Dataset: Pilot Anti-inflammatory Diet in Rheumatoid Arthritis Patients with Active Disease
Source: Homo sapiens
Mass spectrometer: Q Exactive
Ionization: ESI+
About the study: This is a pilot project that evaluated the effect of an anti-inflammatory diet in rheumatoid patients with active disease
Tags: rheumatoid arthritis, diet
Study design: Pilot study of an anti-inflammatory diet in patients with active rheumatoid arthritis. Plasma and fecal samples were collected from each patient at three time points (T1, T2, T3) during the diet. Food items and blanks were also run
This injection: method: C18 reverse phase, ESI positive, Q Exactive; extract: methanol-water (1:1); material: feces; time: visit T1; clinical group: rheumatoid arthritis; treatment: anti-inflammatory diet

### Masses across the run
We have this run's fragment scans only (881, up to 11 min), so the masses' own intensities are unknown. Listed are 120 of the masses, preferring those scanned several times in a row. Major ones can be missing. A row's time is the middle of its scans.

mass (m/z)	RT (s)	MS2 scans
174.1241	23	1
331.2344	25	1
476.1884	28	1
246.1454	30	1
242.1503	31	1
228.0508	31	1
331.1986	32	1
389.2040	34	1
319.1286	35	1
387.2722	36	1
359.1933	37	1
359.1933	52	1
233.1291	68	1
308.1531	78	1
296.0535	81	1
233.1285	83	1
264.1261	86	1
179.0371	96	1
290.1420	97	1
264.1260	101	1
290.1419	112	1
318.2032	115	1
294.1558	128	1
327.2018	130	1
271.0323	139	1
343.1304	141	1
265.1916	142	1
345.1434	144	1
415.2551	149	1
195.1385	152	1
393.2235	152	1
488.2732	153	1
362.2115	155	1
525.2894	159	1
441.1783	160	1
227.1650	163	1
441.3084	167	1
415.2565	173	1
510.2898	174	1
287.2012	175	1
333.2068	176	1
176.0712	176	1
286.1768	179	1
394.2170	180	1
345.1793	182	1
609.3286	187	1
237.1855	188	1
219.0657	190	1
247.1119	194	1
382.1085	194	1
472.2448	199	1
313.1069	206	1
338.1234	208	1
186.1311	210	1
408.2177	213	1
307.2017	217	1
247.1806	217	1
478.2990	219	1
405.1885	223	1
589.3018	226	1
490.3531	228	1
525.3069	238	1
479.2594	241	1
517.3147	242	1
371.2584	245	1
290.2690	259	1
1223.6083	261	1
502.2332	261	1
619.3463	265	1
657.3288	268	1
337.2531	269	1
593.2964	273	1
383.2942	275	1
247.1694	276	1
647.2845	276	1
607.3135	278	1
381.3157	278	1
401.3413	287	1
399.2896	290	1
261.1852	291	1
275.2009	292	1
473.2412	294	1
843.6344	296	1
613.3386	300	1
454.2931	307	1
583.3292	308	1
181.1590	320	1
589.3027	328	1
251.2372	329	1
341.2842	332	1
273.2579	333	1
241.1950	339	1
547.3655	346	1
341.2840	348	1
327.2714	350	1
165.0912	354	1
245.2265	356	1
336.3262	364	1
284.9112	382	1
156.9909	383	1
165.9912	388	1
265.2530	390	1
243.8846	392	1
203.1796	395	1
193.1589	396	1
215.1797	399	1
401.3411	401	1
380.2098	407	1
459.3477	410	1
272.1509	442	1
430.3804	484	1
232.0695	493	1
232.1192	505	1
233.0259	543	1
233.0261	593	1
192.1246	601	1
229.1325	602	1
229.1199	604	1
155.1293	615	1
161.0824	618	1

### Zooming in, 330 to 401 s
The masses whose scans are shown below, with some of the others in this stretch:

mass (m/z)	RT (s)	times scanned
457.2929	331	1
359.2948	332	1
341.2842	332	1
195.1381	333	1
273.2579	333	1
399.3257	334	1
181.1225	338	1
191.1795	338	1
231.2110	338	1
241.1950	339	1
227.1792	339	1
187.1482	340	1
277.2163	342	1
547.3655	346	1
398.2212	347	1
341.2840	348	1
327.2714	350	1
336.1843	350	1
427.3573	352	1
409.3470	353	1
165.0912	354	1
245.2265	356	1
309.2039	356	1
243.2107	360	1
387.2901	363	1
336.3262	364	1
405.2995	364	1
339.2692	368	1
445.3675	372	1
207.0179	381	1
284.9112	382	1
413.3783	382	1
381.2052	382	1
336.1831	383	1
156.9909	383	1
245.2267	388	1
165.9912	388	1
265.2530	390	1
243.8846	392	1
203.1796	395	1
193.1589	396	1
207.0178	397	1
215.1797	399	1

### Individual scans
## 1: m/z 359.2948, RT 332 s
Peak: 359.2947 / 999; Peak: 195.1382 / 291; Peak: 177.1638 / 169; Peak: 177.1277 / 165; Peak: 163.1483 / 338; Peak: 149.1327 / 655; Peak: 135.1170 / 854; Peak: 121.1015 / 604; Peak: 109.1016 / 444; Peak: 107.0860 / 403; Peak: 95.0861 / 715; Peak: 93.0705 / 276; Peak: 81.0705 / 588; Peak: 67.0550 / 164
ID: Putatively Lithocholic acid (C24H40O3, [M+H-H2O]+): C12CCC3CC(O)CCC3(C)C1CCC1(C)C(C(C)CCC(=O)O)CCC21. Compound class: Lipids and lipid-like molecules / Steroids and steroid derivatives.
Peak formulas, by exact mass:
359.2947 C24H39O2+ precursor
195.1382 C12H19O2+
177.1638 C13H21+
177.1277 C12H17O+
163.1483 C12H19+
149.1327 C11H17+
135.1170 C10H15+
121.1015 C9H13+
109.1016 C8H13+
107.0860 C8H11+
95.0861 C7H11+
93.0705 C7H9+
81.0705 C6H9+
67.0550 C5H7+

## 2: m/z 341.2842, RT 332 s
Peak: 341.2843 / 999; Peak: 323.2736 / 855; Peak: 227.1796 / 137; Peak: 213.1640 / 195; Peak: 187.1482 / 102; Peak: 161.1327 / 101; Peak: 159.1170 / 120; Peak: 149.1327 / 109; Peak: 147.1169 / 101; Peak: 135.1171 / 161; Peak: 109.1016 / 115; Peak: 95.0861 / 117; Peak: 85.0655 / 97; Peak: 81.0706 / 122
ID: Elutes with scan 1, and the two masses fit one molecule, C24H40O3, as [M+H-H2O]+ there and [M+H-2H2O]+ here. That would make the ion C24H37O+.
Peak formulas, by exact mass:
341.2843 C24H37O+ precursor
323.2736 C24H35+ loss of H2O
227.1796 C17H23+
213.1640 C16H21+
187.1482 C14H19+
161.1327 C12H17+
159.1170 C12H15+
149.1327 C11H17+
147.1169 C11H15+
135.1171 C10H15+
109.1016 C8H13+
95.0861 C7H11+
85.0655 C5H9O+
81.0706 C6H9+
Possible structures (probability):
CC(CCC=O)C1CCC2C3CCC4CC(O)CCC4(C)C3=CCC12C as [M+H-H2O]+, p=4%
CC(=O)CCCC1CCC2C3CC=C4CC(O)CCC4(C)C3CCC12C as [M+H-H2O]+, p=3%
Lithocholic acid, CC(CCC(=O)O)C1CCC2C3CCC4CC(O)CCC4(C)C3CCC12C as [M+H-2H2O]+, p=3%
something else, p=90%

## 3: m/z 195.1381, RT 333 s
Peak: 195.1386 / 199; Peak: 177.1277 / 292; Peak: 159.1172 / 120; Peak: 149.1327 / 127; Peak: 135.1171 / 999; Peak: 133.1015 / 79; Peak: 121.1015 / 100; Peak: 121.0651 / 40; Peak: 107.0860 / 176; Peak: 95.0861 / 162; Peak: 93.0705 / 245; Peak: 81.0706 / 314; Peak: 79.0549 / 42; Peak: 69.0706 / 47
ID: Ion formula C12H19O2+; adduct and structure open. (p = 1.00). Likely class: Lactones.
Peak formulas, by exact mass:
195.1386 C12H19O2+ precursor
177.1277 C12H17O+ loss of H2O
159.1172 C12H15+ loss of 2 H2O
149.1327 C11H17+ loss of CH2O2
135.1171 C10H15+ loss of C2H4O2
133.1015 C10H13+ loss of C2H6O2
121.1015 C9H13+ loss of C3H6O2
121.0651 C8H9O+ loss of C4H10O
107.0860 C8H11+ loss of C4H8O2
95.0861 C7H11+
93.0705 C7H9+
81.0706 C6H9+
79.0549 C6H7+
69.0706 C5H9+

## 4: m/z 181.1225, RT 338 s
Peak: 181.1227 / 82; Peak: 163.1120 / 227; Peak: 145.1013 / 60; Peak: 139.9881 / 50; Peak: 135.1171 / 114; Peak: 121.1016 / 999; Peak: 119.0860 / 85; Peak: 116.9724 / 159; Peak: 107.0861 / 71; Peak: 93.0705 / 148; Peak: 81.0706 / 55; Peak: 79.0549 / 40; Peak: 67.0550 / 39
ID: Ion formula C11H17O2+; adduct and structure open. (p = 1.00).
Peak formulas, by exact mass:
181.1227 C11H17O2+ precursor
163.1120 C11H15O+ loss of H2O
145.1013 C11H13+ loss of 2 H2O
135.1171 C10H15+ loss of CH2O2
121.1016 C9H13+ loss of C2H4O2
119.0860 C9H11+ loss of C2H6O2
107.0861 C8H11+ loss of C3H6O2
93.0705 C7H9+ loss of C4H8O2
81.0706 C6H9+

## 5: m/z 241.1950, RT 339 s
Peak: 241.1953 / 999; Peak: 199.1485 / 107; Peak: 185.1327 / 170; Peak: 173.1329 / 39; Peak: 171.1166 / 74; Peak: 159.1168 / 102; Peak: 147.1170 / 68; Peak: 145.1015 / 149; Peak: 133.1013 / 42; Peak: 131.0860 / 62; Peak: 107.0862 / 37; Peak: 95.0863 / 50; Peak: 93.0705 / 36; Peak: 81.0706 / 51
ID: Ion formula C18H25+; adduct and structure open. (p = 1.00).
Peak formulas, by exact mass:
241.1953 C18H25+ precursor
199.1485 C15H19+ loss of C3H6
185.1327 C14H17+ loss of C4H8
173.1329 C13H17+ loss of C5H8
171.1166 C13H15+ loss of C5H10
159.1168 C12H15+ loss of C6H10
147.1170 C11H15+ loss of C7H10
145.1015 C11H13+ loss of C7H12
133.1013 C10H13+
131.0860 C10H11+
107.0862 C8H11+
95.0863 C7H11+
93.0705 C7H9+
81.0706 C6H9+

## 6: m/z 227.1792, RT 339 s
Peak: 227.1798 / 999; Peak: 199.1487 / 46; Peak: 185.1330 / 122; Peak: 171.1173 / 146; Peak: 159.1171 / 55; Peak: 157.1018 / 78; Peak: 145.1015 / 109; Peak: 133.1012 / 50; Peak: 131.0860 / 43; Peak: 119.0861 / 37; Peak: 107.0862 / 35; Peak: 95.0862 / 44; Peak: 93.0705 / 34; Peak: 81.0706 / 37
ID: Ion formula C17H23+; adduct and structure open. (p = 1.00).
Peak formulas, by exact mass:
227.1798 C17H23+ precursor
199.1487 C15H19+ loss of C2H4
185.1330 C14H17+ loss of C3H6
171.1173 C13H15+ loss of C4H8
159.1171 C12H15+ loss of C5H8
157.1018 C12H13+ loss of C5H10
145.1015 C11H13+ loss of C6H10
133.1012 C10H13+ loss of C7H10
131.0860 C10H11+ loss of C7H12
119.0861 C9H11+
107.0862 C8H11+
95.0862 C7H11+
93.0705 C7H9+
81.0706 C6H9+

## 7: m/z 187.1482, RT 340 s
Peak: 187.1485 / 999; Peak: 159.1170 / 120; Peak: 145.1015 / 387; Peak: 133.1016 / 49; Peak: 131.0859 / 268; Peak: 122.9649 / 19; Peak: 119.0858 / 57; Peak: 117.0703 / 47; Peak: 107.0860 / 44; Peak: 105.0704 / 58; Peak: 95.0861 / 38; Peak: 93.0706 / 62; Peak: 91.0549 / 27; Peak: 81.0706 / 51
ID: Ion formula C14H19+; adduct and structure open. (p = 0.99).
Peak formulas, by exact mass:
187.1485 C14H19+ precursor
159.1170 C12H15+ loss of C2H4
145.1015 C11H13+ loss of C3H6
133.1016 C10H13+ loss of C4H6
131.0859 C10H11+ loss of C4H8
119.0858 C9H11+ loss of C5H8
117.0703 C9H9+ loss of C5H10
107.0860 C8H11+ loss of C6H8
105.0704 C8H9+ loss of C6H10
95.0861 C7H11+ loss of C7H8
93.0706 C7H9+ loss of C7H10
91.0549 C7H7+ loss of C7H12
81.0706 C6H9+

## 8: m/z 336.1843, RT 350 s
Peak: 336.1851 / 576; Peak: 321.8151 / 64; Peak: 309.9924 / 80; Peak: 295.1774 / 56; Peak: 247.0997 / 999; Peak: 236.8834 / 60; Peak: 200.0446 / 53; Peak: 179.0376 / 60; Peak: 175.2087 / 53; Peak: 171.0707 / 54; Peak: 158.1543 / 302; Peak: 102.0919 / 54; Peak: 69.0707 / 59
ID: [M+H]+ of Hydroxychloroquine (C18H26ClN3O); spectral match. CCN(CCO)CCCC(C)Nc1ccnc2cc(Cl)ccc12. Class: Quinolines and derivatives.
Peak formulas, by exact mass:
336.1851 C18H27ClN3O+ precursor
247.0997 C14H16ClN2+ from *CCCC(C)Nc1ccnc2cc(Cl)ccc12
179.0376 C9H8ClN2+ from *Nc1ccnc2cc(Cl)ccc12
158.1543 C9H20NO+ from *C(C)CCCN(CC)CCO
102.0919 C5H12NO+ from *CN(CC)CCO
69.0707 C5H9+

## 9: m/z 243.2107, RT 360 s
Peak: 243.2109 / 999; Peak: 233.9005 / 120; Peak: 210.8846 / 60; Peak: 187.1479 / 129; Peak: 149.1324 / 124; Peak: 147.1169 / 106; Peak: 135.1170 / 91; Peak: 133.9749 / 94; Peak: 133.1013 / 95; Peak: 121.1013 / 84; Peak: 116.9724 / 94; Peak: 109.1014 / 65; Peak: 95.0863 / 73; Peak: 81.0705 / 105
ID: Ion formula C18H27+; adduct and structure open. A better scan would help confirm this. (p = 0.97).
Peak formulas, by exact mass:
243.2109 C18H27+ precursor
187.1479 C14H19+ loss of C4H8
149.1324 C11H17+ loss of C7H10
147.1169 C11H15+ loss of C7H12
135.1170 C10H15+
133.1013 C10H13+
121.1013 C9H13+
109.1014 C8H13+
95.0863 C7H11+
81.0705 C6H9+

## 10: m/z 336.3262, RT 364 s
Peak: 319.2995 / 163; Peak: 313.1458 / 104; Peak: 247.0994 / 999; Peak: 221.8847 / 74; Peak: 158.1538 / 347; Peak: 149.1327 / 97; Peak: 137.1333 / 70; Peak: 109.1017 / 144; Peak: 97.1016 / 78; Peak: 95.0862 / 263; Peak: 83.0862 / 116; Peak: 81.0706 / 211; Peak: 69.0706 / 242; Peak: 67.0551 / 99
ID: Best ion formula, uncertain: C22H42NO+. (p = 0.76).
Peak formulas, by exact mass:
319.2995 C22H39O+ loss of NH3
158.1538 C9H20NO+
149.1327 C11H17+
137.1333 C10H17+
109.1017 C8H13+
97.1016 C7H13+
95.0862 C7H11+
83.0862 C6H11+
81.0706 C6H9+
69.0706 C5H9+
67.0551 C5H7+

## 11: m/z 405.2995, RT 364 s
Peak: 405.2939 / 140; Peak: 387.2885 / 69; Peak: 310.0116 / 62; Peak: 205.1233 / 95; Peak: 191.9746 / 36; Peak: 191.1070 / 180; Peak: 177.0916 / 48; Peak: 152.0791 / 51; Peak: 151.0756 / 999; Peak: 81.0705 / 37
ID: Ion formula C25H41O4+; adduct and structure open. (p = 1.00). Likely class: Prenol lipids.
Peak formulas, by exact mass:
205.1233 C13H17O2+
191.1070 C12H15O2+
177.0916 C11H13O2+
151.0756 C9H11O2+

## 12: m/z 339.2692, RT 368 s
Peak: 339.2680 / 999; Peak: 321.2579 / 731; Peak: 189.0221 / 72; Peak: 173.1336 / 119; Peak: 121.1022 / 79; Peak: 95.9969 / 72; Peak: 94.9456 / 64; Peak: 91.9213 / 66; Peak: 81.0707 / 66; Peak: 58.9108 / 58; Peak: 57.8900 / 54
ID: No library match. Candidate ion formulas, none certain: C24H35O+ 0.94. Under C24H35O+: assigned product ions: 321.2579 C24H33+, 173.1336 C13H17+, 121.1022 C9H13+, 81.0707 C6H9+.

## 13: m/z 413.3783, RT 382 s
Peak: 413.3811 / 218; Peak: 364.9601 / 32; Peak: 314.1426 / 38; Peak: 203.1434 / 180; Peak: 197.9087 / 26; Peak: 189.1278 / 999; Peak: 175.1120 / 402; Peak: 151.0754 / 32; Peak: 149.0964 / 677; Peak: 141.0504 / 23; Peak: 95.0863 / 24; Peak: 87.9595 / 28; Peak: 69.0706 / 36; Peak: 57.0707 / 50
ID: Ion formula C29H49O+; adduct and structure open. (p = 1.00). Likely class: Prenol lipids.
Peak formulas, by exact mass:
413.3811 C29H49O+ precursor
203.1434 C14H19O+
189.1278 C13H17O+
175.1120 C12H15O+
149.0964 C10H13O+
57.0707 C4H9+

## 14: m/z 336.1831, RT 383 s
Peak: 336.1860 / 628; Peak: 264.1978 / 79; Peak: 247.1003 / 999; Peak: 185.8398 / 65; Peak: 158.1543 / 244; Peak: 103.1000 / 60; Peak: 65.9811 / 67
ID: Tentatively Hydroxychloroquine, CCN(CCO)CCCC(C)Nc1ccnc2cc(Cl)ccc12 (C18H26ClN3O, [M+H]+). (p = 0.62). Likely class: Quinolines and derivatives.
Peak formulas, by exact mass:
336.1860 C18H27ClN3O+ precursor
247.1003 C14H16ClN2+ loss of C4H11NO
158.1543 C9H20NO+
Possible structures for C18H26ClN3O [M+H]+ (probability):
Hydroxychloroquine, CCN(CCO)CCCC(C)Nc1ccnc2cc(Cl)ccc12, p=62%
something else, p=38%

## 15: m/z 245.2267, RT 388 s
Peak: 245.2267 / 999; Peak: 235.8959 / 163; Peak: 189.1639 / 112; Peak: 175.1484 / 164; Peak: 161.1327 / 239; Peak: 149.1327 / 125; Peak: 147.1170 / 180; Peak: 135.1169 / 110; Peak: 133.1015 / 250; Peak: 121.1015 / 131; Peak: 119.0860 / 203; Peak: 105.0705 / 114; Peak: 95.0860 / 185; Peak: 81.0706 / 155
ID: Ion formula C18H29+; adduct and structure open. Possibly formed in the source. (p = 1.00).
Peak formulas, by exact mass:
245.2267 C18H29+ precursor
189.1639 C14H21+ loss of C4H8
175.1484 C13H19+ loss of C5H10
161.1327 C12H17+ loss of C6H12
149.1327 C11H17+ loss of C7H12
147.1170 C11H15+ loss of C7H14
135.1169 C10H15+
133.1015 C10H13+
121.1015 C9H13+
119.0860 C9H11+
105.0705 C8H9+
95.0860 C7H11+
81.0706 C6H9+

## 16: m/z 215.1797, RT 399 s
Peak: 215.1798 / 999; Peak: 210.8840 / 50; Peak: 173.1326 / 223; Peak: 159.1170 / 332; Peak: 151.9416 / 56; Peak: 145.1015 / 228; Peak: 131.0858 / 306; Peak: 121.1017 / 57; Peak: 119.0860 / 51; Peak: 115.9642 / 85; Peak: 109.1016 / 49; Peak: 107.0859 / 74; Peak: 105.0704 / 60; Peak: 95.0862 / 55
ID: Ion formula C16H23+; adduct and structure open. (p = 1.00).
Peak formulas, by exact mass:
215.1798 C16H23+ precursor
173.1326 C13H17+ loss of C3H6
159.1170 C12H15+ loss of C4H8
145.1015 C11H13+ loss of C5H10
131.0858 C10H11+ loss of C6H12
121.1017 C9H13+ loss of C7H10
119.0860 C9H11+ loss of C7H12
109.1016 C8H13+
107.0859 C8H11+
105.0704 C8H9+
95.0862 C7H11+

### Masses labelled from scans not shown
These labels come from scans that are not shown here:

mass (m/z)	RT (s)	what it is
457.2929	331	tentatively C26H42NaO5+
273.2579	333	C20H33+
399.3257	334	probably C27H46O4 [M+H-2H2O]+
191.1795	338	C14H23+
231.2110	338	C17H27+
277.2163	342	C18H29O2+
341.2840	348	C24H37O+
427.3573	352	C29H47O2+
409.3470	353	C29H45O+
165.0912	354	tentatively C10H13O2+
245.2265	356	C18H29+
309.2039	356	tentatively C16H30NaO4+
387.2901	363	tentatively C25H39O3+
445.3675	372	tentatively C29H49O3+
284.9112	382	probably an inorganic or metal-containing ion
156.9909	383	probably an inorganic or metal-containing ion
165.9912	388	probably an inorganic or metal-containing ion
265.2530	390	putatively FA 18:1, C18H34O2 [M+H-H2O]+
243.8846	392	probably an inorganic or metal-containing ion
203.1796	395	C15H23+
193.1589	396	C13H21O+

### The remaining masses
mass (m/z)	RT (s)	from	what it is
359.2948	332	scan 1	putatively Lithocholic acid, C24H40O3 [M+H-H2O]+
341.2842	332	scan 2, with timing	probably [M+H-2H2O]+ of the molecule that gives 359.2948 (putatively Lithocholic acid)
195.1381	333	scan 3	C12H19O2+
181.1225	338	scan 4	C11H17O2+
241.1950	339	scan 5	C18H25+
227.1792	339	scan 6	C17H23+
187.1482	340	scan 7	C14H19+
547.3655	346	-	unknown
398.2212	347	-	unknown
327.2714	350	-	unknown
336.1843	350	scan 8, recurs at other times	putatively Hydroxychloroquine, C18H26ClN3O [M+H]+ (perhaps background, or a peak's tail)
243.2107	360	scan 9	probably C18H27+
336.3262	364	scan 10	tentatively C22H42NO+
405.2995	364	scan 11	C25H41O4+
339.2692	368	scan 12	unknown
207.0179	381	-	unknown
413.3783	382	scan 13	C29H49O+
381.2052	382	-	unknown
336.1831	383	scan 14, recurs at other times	tentatively Hydroxychloroquine, C18H26ClN3O [M+H]+ (perhaps background, or a peak's tail)
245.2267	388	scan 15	C18H29+
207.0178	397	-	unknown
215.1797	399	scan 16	C16H23+

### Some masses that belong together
- At 332 s, 2 masses probably come from one molecule, putatively Lithocholic acid (C24H40O3): 359.2948 [M+H-H2O]+ and 341.2842 [M+H-2H2O]+.